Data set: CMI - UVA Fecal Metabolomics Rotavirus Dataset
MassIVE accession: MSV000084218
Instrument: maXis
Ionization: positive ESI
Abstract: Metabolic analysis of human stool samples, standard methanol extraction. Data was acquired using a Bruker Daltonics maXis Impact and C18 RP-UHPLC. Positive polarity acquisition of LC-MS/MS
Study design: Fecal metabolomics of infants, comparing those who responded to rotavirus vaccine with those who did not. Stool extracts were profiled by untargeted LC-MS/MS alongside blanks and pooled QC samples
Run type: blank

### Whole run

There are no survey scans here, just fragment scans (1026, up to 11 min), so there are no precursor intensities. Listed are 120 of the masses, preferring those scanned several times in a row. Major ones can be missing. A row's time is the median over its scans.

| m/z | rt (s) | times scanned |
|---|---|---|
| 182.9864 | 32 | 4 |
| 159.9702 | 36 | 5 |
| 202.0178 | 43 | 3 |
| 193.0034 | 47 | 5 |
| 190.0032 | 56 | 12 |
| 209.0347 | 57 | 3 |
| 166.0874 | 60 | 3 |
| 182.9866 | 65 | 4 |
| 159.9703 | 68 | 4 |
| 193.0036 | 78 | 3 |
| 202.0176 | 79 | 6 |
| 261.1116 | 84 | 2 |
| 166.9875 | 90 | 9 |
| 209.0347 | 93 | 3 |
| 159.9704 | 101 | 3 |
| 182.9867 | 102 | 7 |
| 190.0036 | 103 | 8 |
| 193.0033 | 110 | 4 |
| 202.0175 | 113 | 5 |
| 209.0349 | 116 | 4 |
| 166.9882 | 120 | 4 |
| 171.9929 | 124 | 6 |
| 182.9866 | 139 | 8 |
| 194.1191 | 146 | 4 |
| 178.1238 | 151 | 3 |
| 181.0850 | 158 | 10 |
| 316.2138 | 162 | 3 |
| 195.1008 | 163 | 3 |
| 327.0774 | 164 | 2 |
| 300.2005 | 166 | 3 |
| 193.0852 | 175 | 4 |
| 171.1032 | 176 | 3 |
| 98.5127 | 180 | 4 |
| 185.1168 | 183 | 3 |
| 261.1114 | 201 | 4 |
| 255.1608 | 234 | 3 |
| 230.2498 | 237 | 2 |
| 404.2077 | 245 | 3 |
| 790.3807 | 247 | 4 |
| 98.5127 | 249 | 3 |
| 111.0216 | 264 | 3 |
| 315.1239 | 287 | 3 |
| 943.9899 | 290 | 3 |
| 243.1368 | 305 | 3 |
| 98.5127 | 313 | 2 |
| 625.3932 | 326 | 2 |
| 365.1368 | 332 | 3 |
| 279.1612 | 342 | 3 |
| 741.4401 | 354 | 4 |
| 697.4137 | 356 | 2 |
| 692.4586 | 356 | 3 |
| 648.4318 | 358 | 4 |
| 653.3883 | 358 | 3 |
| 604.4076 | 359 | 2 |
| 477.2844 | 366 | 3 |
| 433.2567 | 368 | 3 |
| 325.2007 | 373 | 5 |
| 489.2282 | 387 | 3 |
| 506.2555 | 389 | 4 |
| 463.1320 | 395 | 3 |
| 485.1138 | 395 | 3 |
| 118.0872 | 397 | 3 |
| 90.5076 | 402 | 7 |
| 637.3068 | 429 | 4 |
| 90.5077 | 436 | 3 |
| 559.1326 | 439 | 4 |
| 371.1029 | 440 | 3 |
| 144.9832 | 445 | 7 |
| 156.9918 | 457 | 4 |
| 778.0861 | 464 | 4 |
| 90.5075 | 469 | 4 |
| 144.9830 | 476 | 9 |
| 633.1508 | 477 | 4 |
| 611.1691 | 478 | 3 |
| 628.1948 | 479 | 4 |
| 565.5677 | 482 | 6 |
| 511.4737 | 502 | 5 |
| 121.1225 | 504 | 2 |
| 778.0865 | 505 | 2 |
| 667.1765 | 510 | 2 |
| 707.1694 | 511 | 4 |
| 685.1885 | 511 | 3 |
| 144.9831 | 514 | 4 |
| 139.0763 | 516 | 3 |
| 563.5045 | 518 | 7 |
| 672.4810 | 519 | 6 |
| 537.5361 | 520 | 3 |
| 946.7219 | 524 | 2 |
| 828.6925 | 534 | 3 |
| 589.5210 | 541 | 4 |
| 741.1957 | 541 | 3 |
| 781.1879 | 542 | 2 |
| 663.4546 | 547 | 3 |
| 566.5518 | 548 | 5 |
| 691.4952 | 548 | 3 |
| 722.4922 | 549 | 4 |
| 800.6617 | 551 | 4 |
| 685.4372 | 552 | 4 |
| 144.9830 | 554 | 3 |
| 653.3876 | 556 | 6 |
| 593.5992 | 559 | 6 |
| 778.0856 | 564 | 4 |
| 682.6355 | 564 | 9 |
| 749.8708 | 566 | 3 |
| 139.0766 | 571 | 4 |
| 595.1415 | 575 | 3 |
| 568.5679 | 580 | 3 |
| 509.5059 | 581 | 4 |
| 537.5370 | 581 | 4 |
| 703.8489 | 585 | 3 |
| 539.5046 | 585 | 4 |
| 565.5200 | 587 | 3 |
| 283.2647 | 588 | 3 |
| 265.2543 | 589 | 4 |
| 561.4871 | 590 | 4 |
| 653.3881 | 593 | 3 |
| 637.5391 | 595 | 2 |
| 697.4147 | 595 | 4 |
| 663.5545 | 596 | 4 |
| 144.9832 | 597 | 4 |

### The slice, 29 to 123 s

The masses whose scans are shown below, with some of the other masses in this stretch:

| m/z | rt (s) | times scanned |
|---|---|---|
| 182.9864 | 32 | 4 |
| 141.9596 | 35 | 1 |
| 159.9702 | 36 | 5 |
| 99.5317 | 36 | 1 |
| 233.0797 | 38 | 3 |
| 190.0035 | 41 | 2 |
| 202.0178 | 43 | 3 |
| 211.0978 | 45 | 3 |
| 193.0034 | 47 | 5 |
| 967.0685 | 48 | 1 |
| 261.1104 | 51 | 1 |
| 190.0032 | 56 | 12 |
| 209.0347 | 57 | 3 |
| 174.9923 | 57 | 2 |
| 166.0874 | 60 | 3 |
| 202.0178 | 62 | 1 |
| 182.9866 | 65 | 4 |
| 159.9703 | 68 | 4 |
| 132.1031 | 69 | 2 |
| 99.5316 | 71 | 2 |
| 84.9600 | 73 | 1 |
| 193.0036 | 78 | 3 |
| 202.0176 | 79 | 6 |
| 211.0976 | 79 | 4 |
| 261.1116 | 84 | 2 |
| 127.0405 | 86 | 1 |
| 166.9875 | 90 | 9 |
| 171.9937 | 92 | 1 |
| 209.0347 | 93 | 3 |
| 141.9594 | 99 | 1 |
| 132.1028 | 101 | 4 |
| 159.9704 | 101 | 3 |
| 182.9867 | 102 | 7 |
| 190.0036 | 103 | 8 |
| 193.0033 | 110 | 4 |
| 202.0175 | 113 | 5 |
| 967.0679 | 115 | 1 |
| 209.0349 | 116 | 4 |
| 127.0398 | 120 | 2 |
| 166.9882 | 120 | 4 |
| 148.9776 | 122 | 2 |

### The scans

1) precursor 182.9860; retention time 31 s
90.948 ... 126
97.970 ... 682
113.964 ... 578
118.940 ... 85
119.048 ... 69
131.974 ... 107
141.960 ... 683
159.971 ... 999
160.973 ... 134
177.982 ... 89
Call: Likely inorganic or metal-containing ion.

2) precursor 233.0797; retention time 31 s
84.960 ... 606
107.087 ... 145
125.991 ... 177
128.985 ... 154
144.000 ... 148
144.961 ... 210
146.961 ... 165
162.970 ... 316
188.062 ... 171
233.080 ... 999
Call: Tentative composition C11H14NaO4+. Another ion of the same compound would help confirm this. Some main peaks are unassigned, so the spectrum may be mixed.

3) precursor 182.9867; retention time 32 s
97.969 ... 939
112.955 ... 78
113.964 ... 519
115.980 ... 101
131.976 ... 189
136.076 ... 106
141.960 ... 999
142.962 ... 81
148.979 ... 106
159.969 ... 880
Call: Likely inorganic or metal-containing ion.

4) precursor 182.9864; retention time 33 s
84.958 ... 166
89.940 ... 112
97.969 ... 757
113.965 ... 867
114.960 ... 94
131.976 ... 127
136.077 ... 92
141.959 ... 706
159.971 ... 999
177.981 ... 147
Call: Likely inorganic or metal-containing ion.

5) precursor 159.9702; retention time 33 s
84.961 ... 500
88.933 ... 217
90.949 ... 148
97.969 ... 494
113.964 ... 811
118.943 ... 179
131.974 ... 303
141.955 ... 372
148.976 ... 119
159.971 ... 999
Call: Likely inorganic or metal-containing ion.

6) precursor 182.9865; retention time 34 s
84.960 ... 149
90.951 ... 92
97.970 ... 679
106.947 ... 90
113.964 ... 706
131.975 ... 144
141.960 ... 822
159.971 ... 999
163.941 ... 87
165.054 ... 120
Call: Likely inorganic or metal-containing ion.

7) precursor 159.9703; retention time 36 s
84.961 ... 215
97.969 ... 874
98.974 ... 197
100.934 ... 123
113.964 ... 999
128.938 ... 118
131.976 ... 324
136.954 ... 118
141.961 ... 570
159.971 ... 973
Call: Likely inorganic or metal-containing ion.

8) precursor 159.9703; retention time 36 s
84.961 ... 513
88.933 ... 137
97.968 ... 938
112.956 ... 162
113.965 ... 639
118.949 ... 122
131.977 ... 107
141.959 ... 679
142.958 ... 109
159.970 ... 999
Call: Likely inorganic or metal-containing ion.

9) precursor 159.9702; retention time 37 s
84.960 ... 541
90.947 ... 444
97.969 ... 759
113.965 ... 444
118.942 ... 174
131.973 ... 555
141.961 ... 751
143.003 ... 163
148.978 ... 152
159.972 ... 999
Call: Likely inorganic or metal-containing ion.

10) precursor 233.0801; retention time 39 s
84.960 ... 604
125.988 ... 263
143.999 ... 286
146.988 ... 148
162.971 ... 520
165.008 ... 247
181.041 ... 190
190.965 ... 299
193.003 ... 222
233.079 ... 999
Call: Tentative composition C11H14NaO4+. Another ion of the same compound would help confirm this. Some main peaks are unassigned, so the spectrum may be mixed.

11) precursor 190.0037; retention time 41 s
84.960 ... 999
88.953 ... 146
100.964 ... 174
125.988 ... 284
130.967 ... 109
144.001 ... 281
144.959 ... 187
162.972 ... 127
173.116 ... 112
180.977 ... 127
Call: Likely inorganic or metal-containing ion.

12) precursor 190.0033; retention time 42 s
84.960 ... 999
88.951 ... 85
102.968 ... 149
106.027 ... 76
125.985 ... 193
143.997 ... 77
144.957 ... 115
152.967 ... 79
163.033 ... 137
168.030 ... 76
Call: Likely inorganic or metal-containing ion.

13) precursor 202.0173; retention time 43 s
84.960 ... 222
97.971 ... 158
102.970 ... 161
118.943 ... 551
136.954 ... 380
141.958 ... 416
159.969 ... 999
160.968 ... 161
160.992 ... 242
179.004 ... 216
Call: Likely inorganic or metal-containing ion.

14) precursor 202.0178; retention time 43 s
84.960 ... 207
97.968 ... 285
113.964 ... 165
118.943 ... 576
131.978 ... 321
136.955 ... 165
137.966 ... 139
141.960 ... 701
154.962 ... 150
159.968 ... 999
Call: Likely inorganic or metal-containing ion.

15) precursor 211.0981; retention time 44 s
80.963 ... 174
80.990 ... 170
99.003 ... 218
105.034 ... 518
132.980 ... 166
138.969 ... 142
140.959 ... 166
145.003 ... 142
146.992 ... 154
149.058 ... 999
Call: The ion is C11H15O4+. This scan alone may not settle the call.

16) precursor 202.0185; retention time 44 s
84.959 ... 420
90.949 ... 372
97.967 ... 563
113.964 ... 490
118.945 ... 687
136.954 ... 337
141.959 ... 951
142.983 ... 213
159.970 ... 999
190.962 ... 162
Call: Likely inorganic or metal-containing ion.

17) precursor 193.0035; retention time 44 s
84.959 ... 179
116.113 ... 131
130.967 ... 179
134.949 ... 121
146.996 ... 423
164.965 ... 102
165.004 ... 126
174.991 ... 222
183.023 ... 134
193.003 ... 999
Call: No annotation.

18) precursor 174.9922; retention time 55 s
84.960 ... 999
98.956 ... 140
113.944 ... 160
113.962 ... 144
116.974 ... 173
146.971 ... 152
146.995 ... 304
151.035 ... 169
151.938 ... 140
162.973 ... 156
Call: Likely inorganic or metal-containing ion.

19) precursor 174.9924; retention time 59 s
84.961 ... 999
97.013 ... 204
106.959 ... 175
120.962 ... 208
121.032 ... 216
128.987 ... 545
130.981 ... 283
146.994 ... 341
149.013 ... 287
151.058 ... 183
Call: Neutral losses: CH2O2 to 128.987.

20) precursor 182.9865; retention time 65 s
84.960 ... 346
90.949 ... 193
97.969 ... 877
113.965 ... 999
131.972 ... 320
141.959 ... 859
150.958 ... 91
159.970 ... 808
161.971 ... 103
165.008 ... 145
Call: Likely inorganic or metal-containing ion.

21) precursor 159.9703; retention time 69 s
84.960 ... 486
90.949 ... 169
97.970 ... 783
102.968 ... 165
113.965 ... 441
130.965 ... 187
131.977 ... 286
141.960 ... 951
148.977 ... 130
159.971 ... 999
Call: Likely inorganic or metal-containing ion.

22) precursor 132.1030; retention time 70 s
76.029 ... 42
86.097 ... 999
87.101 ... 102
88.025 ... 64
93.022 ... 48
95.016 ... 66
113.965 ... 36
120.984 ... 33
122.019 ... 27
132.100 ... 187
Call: Likely formula C6H13NO2 ([M+H]+, ion C6H14NO2+). Class: Carboxylic acids and derivatives. This scan alone may not settle the call.
Structure candidates for C6H13NO2 [M+H]+, most likely first: Leucine, CC(C)CC(N)C(=O)O (10%); Isoleucine, CCC(C)C(N)C(=O)O (3%); something else (87%)
Fragment ions: 86.097 C5H12N+ (loss of CH2O2)

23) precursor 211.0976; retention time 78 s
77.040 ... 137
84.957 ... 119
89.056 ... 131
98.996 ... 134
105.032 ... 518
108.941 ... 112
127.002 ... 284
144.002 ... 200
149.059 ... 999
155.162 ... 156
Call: The ion is C11H15O4+. This scan alone may not settle the call.

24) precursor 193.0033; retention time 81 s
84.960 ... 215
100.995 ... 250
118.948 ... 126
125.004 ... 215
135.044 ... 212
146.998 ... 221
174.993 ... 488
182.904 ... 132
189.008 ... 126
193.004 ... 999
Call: Tentative composition C8H7ClNaO2+.

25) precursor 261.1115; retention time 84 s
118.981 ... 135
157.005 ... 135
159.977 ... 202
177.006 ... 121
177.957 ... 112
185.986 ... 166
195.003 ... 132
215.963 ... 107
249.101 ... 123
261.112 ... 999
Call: Tentative composition C13H18NaO4+. Another ion of the same compound would help confirm this.

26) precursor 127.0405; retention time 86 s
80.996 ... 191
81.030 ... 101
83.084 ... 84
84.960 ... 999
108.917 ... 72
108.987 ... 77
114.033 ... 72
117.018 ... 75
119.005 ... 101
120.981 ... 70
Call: Likely inorganic or metal-containing ion. This scan alone may not settle the call.

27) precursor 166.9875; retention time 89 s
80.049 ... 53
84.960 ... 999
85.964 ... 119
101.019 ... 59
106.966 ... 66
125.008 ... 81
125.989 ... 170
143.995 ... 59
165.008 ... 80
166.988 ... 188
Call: Likely inorganic or metal-containing ion. This scan alone may not settle the call.

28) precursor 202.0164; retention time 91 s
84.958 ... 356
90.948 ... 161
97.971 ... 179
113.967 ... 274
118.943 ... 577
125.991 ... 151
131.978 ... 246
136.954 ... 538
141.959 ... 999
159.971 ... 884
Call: Likely inorganic or metal-containing ion.

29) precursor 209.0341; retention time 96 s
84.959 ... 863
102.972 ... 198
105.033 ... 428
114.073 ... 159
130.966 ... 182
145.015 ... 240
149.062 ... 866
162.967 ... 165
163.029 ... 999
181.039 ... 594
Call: Neutral losses: CO to 181.039, CH2O2 to 163.029.

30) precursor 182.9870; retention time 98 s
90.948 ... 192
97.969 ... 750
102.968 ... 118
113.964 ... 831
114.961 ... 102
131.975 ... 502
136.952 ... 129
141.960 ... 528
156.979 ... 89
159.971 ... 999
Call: Likely inorganic or metal-containing ion.

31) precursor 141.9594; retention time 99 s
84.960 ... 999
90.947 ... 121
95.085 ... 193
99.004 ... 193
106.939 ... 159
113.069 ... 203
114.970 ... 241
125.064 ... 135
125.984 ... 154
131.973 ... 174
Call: Likely inorganic or metal-containing ion.

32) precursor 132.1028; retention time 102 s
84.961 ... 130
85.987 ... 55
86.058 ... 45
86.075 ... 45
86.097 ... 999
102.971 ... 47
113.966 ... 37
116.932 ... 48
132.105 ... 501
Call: Tentative formulas, best first: C6H14NO2+, score 0.44. Neutral losses: CH2O2 to 86.097. Low-mass fragments fit 86.097 C5H12N+. Possible markers: 86.097 (leucine or isoleucine immonium).

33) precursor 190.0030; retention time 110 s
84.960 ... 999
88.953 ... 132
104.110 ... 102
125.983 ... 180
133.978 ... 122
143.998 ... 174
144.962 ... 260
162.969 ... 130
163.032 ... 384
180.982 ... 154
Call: Likely inorganic or metal-containing ion. This scan alone may not settle the call.

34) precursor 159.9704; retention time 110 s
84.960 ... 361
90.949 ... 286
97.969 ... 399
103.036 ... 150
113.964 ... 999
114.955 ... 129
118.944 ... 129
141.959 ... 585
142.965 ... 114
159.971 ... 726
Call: Tentative composition C4H2NO4S+.

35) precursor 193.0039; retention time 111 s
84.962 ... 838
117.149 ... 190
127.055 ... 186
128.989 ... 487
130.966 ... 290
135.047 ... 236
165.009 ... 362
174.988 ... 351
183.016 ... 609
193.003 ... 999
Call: Neutral losses: CO to 165.009, CH2O2 + H2O to 128.989.

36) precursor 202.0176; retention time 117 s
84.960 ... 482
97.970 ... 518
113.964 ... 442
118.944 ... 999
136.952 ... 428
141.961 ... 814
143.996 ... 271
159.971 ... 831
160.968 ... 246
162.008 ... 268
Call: Likely inorganic or metal-containing ion.

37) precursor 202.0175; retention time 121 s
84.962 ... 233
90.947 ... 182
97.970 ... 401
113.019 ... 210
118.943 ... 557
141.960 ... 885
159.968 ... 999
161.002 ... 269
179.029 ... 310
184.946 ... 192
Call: Likely inorganic or metal-containing ion.

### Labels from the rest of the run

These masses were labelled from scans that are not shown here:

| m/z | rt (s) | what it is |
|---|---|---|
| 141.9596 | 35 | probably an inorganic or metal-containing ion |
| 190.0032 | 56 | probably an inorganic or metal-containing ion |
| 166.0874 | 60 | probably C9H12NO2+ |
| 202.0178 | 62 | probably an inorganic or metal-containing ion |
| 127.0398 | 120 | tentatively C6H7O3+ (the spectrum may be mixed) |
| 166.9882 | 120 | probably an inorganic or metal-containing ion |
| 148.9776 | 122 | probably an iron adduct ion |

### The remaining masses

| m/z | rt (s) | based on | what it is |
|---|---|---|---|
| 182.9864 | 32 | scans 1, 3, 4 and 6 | probably an inorganic or metal-containing ion |
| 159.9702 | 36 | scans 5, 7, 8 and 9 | probably an inorganic or metal-containing ion |
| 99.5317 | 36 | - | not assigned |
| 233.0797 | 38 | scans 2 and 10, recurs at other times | tentatively C11H14NaO4+ (the spectrum may be mixed) (perhaps background, or a peak's tail) |
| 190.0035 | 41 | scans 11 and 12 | probably an inorganic or metal-containing ion |
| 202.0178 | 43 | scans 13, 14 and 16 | probably an inorganic or metal-containing ion |
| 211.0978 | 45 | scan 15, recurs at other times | probably C11H15O4+ (perhaps background, or a peak's tail) |
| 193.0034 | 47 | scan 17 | not assigned |
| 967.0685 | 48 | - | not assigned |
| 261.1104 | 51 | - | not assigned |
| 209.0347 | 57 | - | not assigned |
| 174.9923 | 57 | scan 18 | probably an inorganic or metal-containing ion |
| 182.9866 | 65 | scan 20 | probably an inorganic or metal-containing ion |
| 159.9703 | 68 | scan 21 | probably an inorganic or metal-containing ion |
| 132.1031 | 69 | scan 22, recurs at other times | probably C6H13NO2 [M+H]+ (perhaps background, or a peak's tail) |
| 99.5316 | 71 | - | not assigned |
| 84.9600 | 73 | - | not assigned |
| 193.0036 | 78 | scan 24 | tentatively C8H7ClNaO2+ |
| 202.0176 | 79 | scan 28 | probably an inorganic or metal-containing ion |
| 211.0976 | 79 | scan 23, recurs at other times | probably C11H15O4+ (perhaps background, or a peak's tail) |
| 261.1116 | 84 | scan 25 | tentatively C13H18NaO4+ |
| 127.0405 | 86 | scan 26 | probably an inorganic or metal-containing ion |
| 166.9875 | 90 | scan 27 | probably an inorganic or metal-containing ion |
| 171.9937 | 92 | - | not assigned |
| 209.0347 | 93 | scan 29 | not assigned |
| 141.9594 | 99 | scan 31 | probably an inorganic or metal-containing ion |
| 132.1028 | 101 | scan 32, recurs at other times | not assigned (perhaps background, or a peak's tail) |
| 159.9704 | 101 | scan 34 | tentatively C4H2NO4S+ |
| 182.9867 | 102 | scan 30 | probably an inorganic or metal-containing ion |
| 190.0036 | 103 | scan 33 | probably an inorganic or metal-containing ion |
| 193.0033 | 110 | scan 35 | not assigned |
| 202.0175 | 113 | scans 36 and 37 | probably an inorganic or metal-containing ion |
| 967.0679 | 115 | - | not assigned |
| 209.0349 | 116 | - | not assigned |